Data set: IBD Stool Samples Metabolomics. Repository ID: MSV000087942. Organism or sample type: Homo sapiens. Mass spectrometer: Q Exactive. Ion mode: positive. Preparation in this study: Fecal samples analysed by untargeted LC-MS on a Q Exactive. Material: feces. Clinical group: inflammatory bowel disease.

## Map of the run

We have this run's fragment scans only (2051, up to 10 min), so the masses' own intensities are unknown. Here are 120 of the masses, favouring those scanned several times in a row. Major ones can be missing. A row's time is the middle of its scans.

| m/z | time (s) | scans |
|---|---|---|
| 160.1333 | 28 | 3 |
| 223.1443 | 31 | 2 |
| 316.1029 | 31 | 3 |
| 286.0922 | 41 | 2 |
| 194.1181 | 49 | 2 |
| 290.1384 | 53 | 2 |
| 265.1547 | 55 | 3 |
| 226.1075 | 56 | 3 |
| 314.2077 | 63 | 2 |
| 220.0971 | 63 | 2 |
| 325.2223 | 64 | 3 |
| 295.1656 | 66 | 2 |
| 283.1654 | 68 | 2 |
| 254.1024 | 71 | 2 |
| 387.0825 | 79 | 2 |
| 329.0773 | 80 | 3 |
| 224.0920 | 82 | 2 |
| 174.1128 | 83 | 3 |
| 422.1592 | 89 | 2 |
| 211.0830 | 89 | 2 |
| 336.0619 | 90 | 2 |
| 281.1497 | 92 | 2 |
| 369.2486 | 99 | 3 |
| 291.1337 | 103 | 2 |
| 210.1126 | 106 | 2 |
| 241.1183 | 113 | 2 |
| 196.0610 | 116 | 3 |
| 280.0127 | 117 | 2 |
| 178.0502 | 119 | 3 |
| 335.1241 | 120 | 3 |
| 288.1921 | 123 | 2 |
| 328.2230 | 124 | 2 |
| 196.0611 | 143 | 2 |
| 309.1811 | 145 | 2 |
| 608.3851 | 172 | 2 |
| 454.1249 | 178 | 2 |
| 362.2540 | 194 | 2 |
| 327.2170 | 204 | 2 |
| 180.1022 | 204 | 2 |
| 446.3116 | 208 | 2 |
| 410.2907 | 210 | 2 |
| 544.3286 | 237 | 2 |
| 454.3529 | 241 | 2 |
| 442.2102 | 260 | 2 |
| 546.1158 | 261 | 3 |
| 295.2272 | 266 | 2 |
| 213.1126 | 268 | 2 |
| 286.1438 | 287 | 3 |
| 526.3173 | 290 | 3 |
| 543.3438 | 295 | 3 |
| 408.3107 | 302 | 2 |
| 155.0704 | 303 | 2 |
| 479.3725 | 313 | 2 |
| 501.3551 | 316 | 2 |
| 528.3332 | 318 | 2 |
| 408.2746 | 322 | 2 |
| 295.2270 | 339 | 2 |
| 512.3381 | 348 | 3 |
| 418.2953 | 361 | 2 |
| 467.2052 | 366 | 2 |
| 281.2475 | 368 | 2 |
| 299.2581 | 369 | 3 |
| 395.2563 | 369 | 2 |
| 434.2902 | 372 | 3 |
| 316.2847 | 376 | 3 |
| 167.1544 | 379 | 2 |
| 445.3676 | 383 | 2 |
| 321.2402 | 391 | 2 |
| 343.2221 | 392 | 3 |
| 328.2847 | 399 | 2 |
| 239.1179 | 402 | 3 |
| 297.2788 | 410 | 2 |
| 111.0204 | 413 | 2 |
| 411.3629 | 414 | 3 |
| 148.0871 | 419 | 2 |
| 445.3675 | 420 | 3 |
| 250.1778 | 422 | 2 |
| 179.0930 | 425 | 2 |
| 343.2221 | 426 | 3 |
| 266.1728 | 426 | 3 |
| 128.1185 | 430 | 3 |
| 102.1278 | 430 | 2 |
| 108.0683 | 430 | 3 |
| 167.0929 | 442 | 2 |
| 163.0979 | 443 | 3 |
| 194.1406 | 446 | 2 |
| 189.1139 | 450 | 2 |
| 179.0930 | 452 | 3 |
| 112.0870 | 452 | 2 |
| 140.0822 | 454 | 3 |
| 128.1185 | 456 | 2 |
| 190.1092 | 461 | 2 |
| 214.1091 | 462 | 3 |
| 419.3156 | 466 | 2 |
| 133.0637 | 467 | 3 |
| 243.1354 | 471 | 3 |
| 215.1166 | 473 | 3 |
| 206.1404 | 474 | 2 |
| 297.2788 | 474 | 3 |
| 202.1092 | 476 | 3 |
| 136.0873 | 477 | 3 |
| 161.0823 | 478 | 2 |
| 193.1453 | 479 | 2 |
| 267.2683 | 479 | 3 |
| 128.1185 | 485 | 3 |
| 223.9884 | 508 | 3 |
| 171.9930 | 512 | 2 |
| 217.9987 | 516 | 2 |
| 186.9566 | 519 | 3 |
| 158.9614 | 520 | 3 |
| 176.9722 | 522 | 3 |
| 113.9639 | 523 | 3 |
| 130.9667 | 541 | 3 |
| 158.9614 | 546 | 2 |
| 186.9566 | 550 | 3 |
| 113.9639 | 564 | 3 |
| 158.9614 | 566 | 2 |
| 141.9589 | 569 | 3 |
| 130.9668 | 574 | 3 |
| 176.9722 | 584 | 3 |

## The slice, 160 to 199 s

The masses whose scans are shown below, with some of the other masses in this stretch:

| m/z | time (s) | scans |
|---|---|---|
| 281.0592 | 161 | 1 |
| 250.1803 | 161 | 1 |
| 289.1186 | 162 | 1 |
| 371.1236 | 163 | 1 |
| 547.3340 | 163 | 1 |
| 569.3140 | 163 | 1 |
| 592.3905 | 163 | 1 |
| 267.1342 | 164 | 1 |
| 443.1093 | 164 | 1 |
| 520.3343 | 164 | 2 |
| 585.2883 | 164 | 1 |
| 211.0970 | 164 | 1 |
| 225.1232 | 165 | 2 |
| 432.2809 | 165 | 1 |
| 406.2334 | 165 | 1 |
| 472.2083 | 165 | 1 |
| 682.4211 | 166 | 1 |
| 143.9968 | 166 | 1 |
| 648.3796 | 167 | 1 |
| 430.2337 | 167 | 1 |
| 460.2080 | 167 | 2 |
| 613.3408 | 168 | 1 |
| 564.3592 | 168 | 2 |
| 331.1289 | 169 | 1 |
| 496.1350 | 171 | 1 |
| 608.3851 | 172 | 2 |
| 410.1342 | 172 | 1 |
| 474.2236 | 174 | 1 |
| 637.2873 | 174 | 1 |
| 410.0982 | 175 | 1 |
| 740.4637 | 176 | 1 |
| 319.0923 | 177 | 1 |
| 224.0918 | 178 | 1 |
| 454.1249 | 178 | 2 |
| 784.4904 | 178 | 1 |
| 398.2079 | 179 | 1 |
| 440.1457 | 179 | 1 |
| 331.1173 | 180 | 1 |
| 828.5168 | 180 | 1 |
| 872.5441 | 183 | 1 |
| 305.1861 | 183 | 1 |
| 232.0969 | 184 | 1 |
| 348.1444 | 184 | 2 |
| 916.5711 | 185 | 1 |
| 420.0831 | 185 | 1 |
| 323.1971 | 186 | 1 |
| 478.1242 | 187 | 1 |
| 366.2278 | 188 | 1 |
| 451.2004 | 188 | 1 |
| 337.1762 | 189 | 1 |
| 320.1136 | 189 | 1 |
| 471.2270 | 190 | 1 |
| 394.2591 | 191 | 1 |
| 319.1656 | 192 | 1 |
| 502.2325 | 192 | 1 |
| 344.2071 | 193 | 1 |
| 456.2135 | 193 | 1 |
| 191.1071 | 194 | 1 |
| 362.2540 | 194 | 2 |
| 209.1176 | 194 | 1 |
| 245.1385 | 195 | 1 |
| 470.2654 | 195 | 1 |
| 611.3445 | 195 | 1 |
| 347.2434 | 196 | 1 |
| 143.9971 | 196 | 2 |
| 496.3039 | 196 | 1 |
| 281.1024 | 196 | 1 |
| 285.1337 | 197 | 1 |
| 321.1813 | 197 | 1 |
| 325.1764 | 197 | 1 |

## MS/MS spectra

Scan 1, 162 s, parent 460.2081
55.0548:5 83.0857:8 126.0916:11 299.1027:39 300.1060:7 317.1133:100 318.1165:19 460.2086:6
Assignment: Fragment formulas: 317.1133 C16H17N2O5+, 299.1027 C16H15N2O4+. Ion formula probably C23H30N3O7+.

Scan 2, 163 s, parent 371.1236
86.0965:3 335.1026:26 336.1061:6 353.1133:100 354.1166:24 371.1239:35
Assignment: Assigned product ions: 353.1133 C19H17N2O5+, 335.1026 C19H15N2O4+. The ion is best explained as C19H19N2O6+.

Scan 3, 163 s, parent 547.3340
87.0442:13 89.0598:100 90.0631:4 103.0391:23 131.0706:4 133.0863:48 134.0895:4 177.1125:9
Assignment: Peaks explained: 133.0863 C6H13O3+, 89.0598 C4H9O2+. Likely dodecaethylene glycol, OCCOCCOCCOCCOCCOCCOCCOCCOCCOCCOCCOCCO (C24H50O13, [M+H]+).
Ranked candidates for C24H50O13 [M+H]+:
dodecaethylene glycol, OCCOCCOCCOCCOCCOCCOCCOCCOCCOCCOCCOCCO: 0.83
not listed: 0.17

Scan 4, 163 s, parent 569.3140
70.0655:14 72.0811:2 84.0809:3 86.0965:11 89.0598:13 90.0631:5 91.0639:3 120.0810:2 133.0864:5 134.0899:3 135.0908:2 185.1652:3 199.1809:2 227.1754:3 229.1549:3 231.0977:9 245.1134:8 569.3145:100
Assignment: Comes out with scan 3, and together they fit one molecule, C24H50O13, as [M+H]+ there and [M+Na]+ here. From this scan alone: Fragments with one fitting formula: 133.0864 C6H13O3+, 89.0598 C4H9O2+, 86.0965 C5H12N+, 84.0809 C5H10N+, 70.0655 C4H8N+.

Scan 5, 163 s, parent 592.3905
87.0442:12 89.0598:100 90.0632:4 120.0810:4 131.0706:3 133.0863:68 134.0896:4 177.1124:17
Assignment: C26H58NO13+; most likely C26H54O13 as [M+NH4]+. No structure assigned.
Ranked candidates for C26H54O13 [M+NH4]+:
CCOCCOCCOCCOCCOCCOCCOCCOCCOCCOCCOCCOCCO: 0.43
OCCOCCOCCOCCOCCOCCCCOCCOCCOCCOCCOCCOCCO: 0.05
not listed: 0.52

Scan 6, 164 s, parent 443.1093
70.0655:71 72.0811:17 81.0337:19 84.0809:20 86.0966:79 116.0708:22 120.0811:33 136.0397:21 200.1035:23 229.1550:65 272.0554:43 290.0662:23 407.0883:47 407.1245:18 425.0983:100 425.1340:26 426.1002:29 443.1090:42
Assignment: Neutral losses: H2O to 425.0983, 2 H2O to 407.0883. Fragments with one fitting formula: 120.0811 C8H10N+, 116.0708 C5H10NO2+, 86.0966 C5H12N+, 84.0809 C5H10N+, 70.0655 C4H8N+. Ranked ion formulas (unconfirmed): C13H25N4O9P2+, score 0.15.

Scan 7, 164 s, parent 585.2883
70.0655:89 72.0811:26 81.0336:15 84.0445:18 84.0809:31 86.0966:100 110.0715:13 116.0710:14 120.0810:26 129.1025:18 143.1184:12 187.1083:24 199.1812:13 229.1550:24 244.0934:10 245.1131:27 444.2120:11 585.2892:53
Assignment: Appears at about the same time as scan 3, and the two masses fit one molecule, C24H50O13, as [M+H]+ there and [M+K]+ here. Without that clue: Fragments with one fitting formula: 120.0810 C8H10N+, 86.0966 C5H12N+, 84.0809 C5H10N+, 72.0811 C4H10N+, 70.0655 C4H8N+. Ranked ion formulas (unconfirmed): C25H41N6O10+, score 0.15.

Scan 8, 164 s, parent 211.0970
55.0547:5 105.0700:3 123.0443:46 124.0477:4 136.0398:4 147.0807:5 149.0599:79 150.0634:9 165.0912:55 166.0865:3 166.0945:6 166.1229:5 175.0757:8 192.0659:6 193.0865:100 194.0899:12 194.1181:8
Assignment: Fragment formulas: 193.0865 C11H13O3+, 165.0912 C10H13O2+, 149.0599 C9H9O2+. C11H15O4+; most likely C11H14O4 as [M+H]+. No structure assigned.
Ranked candidates for C11H14O4 [M+H]+:
O=C(O)CCCCc1cc(O)cc(O)c1: 0.42
5-34DiHydroxyPhenylValeric acid, O=C(O)CCCCc1ccc(O)c(O)c1: 0.08
not listed: 0.50

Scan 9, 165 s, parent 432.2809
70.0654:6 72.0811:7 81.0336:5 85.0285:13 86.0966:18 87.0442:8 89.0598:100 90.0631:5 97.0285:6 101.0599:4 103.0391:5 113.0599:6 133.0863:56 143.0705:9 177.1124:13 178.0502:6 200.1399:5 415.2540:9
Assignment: Assigned ions: 177.1124 C8H17O4+, 133.0863 C6H13O3+, 89.0598 C4H9O2+. Likely Nonaethylene glycol, OCCOCCOCCOCCOCCOCCOCCOCCOCCO (C18H38O10, [M+NH4]+).
Ranked candidates for C18H38O10 [M+NH4]+:
Nonaethylene glycol, OCCOCCOCCOCCOCCOCCOCCOCCOCCO: 0.80
not listed: 0.20

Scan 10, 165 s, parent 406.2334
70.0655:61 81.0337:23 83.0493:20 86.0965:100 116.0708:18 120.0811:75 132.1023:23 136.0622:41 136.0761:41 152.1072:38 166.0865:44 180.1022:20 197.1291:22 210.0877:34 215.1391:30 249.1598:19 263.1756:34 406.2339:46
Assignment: Ranked ion formulas (unconfirmed): C21H32N3O5+, score 0.56. If right, neutral C21H31N3O5, [M+H]+. If C21H32N3O5+: peaks explained: 120.0811 C8H10N+, 86.0965 C5H12N+.

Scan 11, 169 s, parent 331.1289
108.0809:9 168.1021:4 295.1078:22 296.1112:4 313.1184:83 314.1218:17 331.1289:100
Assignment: Ion formula C17H19N2O5+; adduct and structure open.

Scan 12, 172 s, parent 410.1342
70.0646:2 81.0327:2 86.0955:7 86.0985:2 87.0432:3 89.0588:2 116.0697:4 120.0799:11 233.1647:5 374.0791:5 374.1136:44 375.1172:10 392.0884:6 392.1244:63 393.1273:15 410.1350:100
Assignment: Neutral losses: H2O to 392.1244, 2 H2O to 374.1136. Fragment formulas: 392.1244 C21H18N3O5+, 374.1136 C21H16N3O4+. Ion formula probably C21H20N3O6+.

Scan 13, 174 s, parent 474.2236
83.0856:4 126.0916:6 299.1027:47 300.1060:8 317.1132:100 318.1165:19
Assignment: Fragments: 317.1132 C16H17N2O5+, 299.1027 C16H15N2O4+. Ion formula C24H32N3O7+; adduct and structure open.

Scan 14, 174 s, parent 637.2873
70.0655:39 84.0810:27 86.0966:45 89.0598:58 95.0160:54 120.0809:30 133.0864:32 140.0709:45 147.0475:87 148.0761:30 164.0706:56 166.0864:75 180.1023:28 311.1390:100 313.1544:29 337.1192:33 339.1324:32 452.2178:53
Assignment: Fragments with one fitting formula: 140.0709 C7H10NO2+, 133.0864 C6H13O3+, 89.0598 C4H9O2+, 86.0966 C5H12N+, 70.0655 C4H8N+.

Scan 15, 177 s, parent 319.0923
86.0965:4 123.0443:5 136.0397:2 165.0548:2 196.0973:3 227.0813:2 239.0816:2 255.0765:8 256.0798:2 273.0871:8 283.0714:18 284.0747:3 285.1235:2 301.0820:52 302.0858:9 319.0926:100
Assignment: Assigned ions: 301.0820 C15H13N2O5+, 283.0714 C15H11N2O4+, 273.0871 C14H13N2O4+. C15H15N2O6+; most likely C15H14N2O6 as [M+H]+. No structure assigned.

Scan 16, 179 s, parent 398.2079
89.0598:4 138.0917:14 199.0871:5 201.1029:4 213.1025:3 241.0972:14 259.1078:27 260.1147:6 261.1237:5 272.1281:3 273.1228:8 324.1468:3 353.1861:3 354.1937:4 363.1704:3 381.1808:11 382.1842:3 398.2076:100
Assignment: Peaks explained: 259.1078 C14H15N2O3+, 241.0972 C14H13N2O2+. C22H28N3O4+; most likely C22H27N3O4 as [M+H]+. No structure assigned.

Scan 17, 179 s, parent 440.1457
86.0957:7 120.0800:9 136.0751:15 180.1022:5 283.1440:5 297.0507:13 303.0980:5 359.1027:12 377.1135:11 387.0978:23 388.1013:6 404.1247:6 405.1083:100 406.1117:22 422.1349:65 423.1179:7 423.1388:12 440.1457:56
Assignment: Neutral losses: H2O to 422.1349, H2O + NH3 to 405.1083. Peaks explained: 422.1349 C22H20N3O6+, 405.1083 C22H17N2O6+, 387.0978 C22H15N2O5+. C22H22N3O7+; most likely C22H21N3O7 as [M+H]+. No structure assigned.

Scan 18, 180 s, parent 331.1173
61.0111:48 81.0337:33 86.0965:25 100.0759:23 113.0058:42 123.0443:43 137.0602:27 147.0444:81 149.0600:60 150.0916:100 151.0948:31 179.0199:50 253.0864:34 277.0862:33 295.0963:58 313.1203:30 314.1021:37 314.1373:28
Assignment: Neutral losses: 2 H2O to 295.0963, 3 H2O to 277.0862. Fragments with one fitting formula: 150.0916 C9H12NO+, 137.0602 C8H9O2+, 123.0443 C7H7O2+, 86.0965 C5H12N+, 81.0337 C5H5O+.

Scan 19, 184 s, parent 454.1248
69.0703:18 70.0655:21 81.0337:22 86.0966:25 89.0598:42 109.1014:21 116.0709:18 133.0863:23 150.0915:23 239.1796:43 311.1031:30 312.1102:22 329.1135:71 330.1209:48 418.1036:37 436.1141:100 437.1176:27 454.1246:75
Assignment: Formula C22H19N3O8 ([M+H]+), rings plus double bonds: 15. No structure assigned.

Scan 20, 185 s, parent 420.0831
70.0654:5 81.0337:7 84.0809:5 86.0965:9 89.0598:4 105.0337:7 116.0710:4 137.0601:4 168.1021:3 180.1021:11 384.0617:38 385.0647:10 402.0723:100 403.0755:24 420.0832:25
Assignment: Assigned product ions: 402.0723 C21H12N3O6+, 105.0337 C7H5O+. Best formula C21H13N3O7 as [M+H]+; not identified further.

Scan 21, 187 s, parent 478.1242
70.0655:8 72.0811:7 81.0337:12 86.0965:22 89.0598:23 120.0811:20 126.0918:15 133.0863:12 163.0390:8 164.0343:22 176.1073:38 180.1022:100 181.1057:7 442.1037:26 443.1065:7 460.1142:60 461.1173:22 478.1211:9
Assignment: Neutral losses: H2O to 460.1142, 2 H2O to 442.1037. Ranked ion formulas (unconfirmed): C24H20N3O8+, score 0.64. If right, neutral C24H19N3O8, [M+H]+. If C24H20N3O8+: peaks explained: 460.1142 C24H18N3O7+, 442.1037 C24H16N3O6+.

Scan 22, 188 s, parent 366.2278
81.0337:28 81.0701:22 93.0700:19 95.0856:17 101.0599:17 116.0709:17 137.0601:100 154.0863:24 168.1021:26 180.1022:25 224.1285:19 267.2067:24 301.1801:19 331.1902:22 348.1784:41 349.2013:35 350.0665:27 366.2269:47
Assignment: Neutral losses: NH3 to 349.2013, H2O + NH3 to 331.1902. Fragment formulas: 349.2013 C20H29O5+, 180.1022 C10H14NO2+, 168.1021 C9H14NO2+, 154.0863 C8H12NO2+, 137.0601 C8H9O2+, 81.0337 C5H5O+. Ion formula probably C20H32NO5+.

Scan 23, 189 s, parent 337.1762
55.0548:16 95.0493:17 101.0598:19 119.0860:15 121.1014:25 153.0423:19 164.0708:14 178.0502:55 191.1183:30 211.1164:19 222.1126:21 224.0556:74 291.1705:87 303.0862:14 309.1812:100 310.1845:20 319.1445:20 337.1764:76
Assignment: Assigned product ions: 309.1812 C16H25N2O4+, 291.1705 C16H23N2O3+, 224.0556 C10H10NO5+. C17H25N2O5+; most likely C17H24N2O5 as [M+H]+. No structure assigned.

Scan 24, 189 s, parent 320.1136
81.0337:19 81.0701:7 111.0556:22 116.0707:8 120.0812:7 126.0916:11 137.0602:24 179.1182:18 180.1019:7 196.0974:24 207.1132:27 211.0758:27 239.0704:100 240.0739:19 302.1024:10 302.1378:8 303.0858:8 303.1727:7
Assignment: Neutral losses: H2O to 302.1024. Fragment formulas: 239.0704 C15H11O3+, 211.0758 C14H11O2+, 196.0974 C10H14NO3+, 137.0602 C8H9O2+. Ion formula probably C16H18NO6+.

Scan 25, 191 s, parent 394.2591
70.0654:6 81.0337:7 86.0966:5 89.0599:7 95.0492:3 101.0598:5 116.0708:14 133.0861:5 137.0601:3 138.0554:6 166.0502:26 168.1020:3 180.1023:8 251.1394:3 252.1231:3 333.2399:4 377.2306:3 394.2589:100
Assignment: Ion formula probably C22H36NO5+.

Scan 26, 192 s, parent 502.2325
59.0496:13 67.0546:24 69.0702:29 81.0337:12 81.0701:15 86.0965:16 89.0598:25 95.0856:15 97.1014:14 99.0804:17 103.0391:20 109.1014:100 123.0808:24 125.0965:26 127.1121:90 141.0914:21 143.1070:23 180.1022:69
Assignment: Fragments with one fitting formula: 127.1121 C8H15O+, 125.0965 C8H13O+, 109.1014 C8H13+, 89.0598 C4H9O2+, 69.0702 C5H9+. Ranked ion formulas (unconfirmed): C20H40NO11S+, score 0.14.

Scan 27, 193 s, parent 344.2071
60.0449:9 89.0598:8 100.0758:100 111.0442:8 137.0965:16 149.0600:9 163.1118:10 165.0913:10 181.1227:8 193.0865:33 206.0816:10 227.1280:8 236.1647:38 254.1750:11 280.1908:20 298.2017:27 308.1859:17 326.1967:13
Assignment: Assigned ions: 308.1859 C17H26NO4+, 298.2017 C16H28NO4+, 280.1908 C16H26NO3+, 236.1647 C14H22NO2+, 137.0965 C9H13O+, 100.0758 C5H10NO+. C17H30NO6+; most likely C17H29NO6 as [M+H]+. No structure assigned.

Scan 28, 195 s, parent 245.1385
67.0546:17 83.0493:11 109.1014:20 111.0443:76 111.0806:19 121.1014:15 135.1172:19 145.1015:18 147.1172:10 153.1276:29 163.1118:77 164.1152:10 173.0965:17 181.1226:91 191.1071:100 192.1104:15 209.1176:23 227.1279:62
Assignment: Peaks explained: 191.1071 C12H15O2+, 181.1226 C11H17O2+, 163.1118 C11H15O+, 111.0443 C6H7O2+. C12H21O5+; most likely C12H20O5 as [M+H]+. No structure assigned.
Ranked candidates for C12H20O5 [M+H]+:
4-Oxododecanedioic acid, O=C(O)CCCCCCCC(=O)CCC(=O)O: 0.18
not listed: 0.82

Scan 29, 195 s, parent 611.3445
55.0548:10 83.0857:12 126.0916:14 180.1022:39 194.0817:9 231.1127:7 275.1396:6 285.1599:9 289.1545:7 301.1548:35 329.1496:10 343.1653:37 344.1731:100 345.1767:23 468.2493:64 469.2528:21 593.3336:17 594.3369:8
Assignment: Assigned product ions: 593.3336 C33H45N4O6+, 468.2493 C26H34N3O5+, 343.1653 C19H23N2O4+, 301.1548 C17H21N2O3+, 180.1022 C10H14NO2+, 126.0916 C7H12NO+. C33H47N4O7+; most likely C33H46N4O7 as [M+H]+. No structure assigned.

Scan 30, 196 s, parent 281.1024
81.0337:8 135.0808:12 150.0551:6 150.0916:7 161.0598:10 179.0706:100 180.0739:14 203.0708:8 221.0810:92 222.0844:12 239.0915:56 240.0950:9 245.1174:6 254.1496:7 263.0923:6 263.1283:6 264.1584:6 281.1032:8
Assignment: Fragments: 239.0915 C12H15O5+, 221.0810 C12H13O4+, 203.0708 C12H11O3+, 179.0706 C10H11O3+, 161.0598 C10H9O2+, 135.0808 C9H11O+. C14H17O6+; most likely C14H16O6 as [M+H]+. No structure assigned.

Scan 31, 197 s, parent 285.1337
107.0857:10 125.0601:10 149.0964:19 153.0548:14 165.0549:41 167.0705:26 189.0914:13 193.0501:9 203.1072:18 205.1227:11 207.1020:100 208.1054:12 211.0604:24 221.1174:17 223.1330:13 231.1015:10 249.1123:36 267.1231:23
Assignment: Fragment formulas: 249.1123 C14H17O4+, 207.1020 C12H15O3+, 167.0705 C9H11O3+, 165.0549 C9H9O3+. C14H21O6+; most likely C14H20O6 as [M+H]+. No structure assigned.
Ranked candidates for C14H20O6 [M+H]+:
Cc1c(CCCC(C)O)oc(CCC(=O)O)c1C(=O)O: 0.21
not listed: 0.79

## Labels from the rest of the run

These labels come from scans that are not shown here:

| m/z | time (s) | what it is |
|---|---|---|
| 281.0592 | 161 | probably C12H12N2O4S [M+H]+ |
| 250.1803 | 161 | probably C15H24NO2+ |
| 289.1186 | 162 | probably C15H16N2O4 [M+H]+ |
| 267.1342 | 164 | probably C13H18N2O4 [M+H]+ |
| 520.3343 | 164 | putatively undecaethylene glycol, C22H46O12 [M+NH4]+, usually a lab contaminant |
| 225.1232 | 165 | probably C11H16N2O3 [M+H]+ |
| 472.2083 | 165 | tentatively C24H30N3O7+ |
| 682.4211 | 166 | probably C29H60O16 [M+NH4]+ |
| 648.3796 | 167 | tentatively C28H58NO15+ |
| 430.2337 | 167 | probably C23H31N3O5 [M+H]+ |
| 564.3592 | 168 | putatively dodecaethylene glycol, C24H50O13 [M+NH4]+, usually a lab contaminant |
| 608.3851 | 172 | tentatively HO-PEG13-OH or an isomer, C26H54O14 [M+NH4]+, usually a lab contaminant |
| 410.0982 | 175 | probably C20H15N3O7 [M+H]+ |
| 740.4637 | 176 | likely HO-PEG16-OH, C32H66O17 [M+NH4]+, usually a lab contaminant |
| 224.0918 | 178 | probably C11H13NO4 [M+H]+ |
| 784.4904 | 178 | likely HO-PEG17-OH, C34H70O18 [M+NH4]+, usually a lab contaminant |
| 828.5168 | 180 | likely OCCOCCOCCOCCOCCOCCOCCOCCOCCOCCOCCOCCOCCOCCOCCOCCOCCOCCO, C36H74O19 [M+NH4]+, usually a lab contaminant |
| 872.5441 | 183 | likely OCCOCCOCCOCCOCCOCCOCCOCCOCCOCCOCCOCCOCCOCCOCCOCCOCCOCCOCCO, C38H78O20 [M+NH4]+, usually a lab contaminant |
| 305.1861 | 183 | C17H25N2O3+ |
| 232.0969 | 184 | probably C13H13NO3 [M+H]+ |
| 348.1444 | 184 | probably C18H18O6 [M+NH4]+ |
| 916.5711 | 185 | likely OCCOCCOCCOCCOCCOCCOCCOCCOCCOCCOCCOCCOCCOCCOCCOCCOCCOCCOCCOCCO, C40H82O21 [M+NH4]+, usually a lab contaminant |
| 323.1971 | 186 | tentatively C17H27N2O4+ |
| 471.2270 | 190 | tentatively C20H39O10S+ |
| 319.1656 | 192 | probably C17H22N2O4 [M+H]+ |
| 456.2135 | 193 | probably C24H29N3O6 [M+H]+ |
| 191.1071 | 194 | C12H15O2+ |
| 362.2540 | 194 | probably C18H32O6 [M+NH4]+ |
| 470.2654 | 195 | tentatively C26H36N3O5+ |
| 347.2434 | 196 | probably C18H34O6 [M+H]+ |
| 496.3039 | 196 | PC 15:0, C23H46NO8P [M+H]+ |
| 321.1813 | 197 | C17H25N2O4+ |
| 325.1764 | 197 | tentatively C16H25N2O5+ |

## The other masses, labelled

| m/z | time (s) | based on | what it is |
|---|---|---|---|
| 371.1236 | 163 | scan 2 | C19H19N2O6+ |
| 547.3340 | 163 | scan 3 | likely dodecaethylene glycol, C24H50O13 [M+H]+, usually a lab contaminant |
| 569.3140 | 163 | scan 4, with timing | probably [M+Na]+ of the molecule that gives 547.3340 (likely dodecaethylene glycol), usually a lab contaminant |
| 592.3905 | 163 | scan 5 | probably C26H54O13 [M+NH4]+, in a PEG-type series, so probably a contaminant |
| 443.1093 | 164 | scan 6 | unlabelled |
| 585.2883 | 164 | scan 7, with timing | probably [M+K]+ of the molecule that gives 547.3340 (likely dodecaethylene glycol), usually a lab contaminant |
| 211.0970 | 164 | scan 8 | probably C11H14O4 [M+H]+ |
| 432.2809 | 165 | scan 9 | likely Nonaethylene glycol, C18H38O10 [M+NH4]+, usually a lab contaminant |
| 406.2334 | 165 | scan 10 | unlabelled |
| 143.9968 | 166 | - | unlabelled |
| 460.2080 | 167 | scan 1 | tentatively C23H30N3O7+ |
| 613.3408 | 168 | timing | probably [M+Na]+ of the molecule that gives 608.3851 (tentatively HO-PEG13-OH or an isomer), usually a lab contaminant |
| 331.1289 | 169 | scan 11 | C17H19N2O5+ |
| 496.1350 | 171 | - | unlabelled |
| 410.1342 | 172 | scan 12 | tentatively C21H20N3O6+ |
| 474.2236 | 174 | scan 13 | C24H32N3O7+ |
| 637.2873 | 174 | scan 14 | unlabelled |
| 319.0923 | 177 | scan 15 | probably C15H14N2O6 [M+H]+ |
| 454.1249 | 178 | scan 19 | probably C22H19N3O8 [M+H]+ |
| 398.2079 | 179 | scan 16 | probably C22H27N3O4 [M+H]+ |
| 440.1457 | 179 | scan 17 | probably C22H21N3O7 [M+H]+ |
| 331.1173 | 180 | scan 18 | unlabelled |
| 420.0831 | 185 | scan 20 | probably C21H13N3O7 [M+H]+ |
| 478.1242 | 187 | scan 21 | unlabelled |
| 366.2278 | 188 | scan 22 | tentatively C20H32NO5+ |
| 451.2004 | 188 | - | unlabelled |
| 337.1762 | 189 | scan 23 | probably C17H24N2O5 [M+H]+ |
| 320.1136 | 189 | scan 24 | tentatively C16H18NO6+ |
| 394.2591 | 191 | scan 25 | tentatively C22H36NO5+ |
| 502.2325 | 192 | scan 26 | unlabelled |
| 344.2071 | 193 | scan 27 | probably C17H29NO6 [M+H]+ |
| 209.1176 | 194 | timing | probably [M+H-2H2O]+ of the molecule that gives 245.1385 (C12H20O5) |
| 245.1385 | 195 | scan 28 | probably C12H20O5 [M+H]+ |
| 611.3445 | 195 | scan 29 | probably C33H46N4O7 [M+H]+ |
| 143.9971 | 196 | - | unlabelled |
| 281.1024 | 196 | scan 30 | probably C14H16O6 [M+H]+ |
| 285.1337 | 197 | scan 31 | probably C14H20O6 [M+H]+ |

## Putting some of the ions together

- At 163 s, 3 masses probably come from one molecule, likely dodecaethylene glycol (C24H50O13), usually a lab contaminant: 547.3340 [M+H]+, 569.3140 [M+Na]+ and 585.2883 [M+K]+.
- At 172 s, 2 masses probably come from one molecule, tentatively HO-PEG13-OH or an isomer (C26H54O14), usually a lab contaminant: 608.3851 [M+NH4]+ and 613.3408 [M+Na]+.
- At 195 s, 2 masses probably come from one molecule, C12H20O5: 245.1385 [M+H]+ and 209.1176 [M+H-2H2O]+.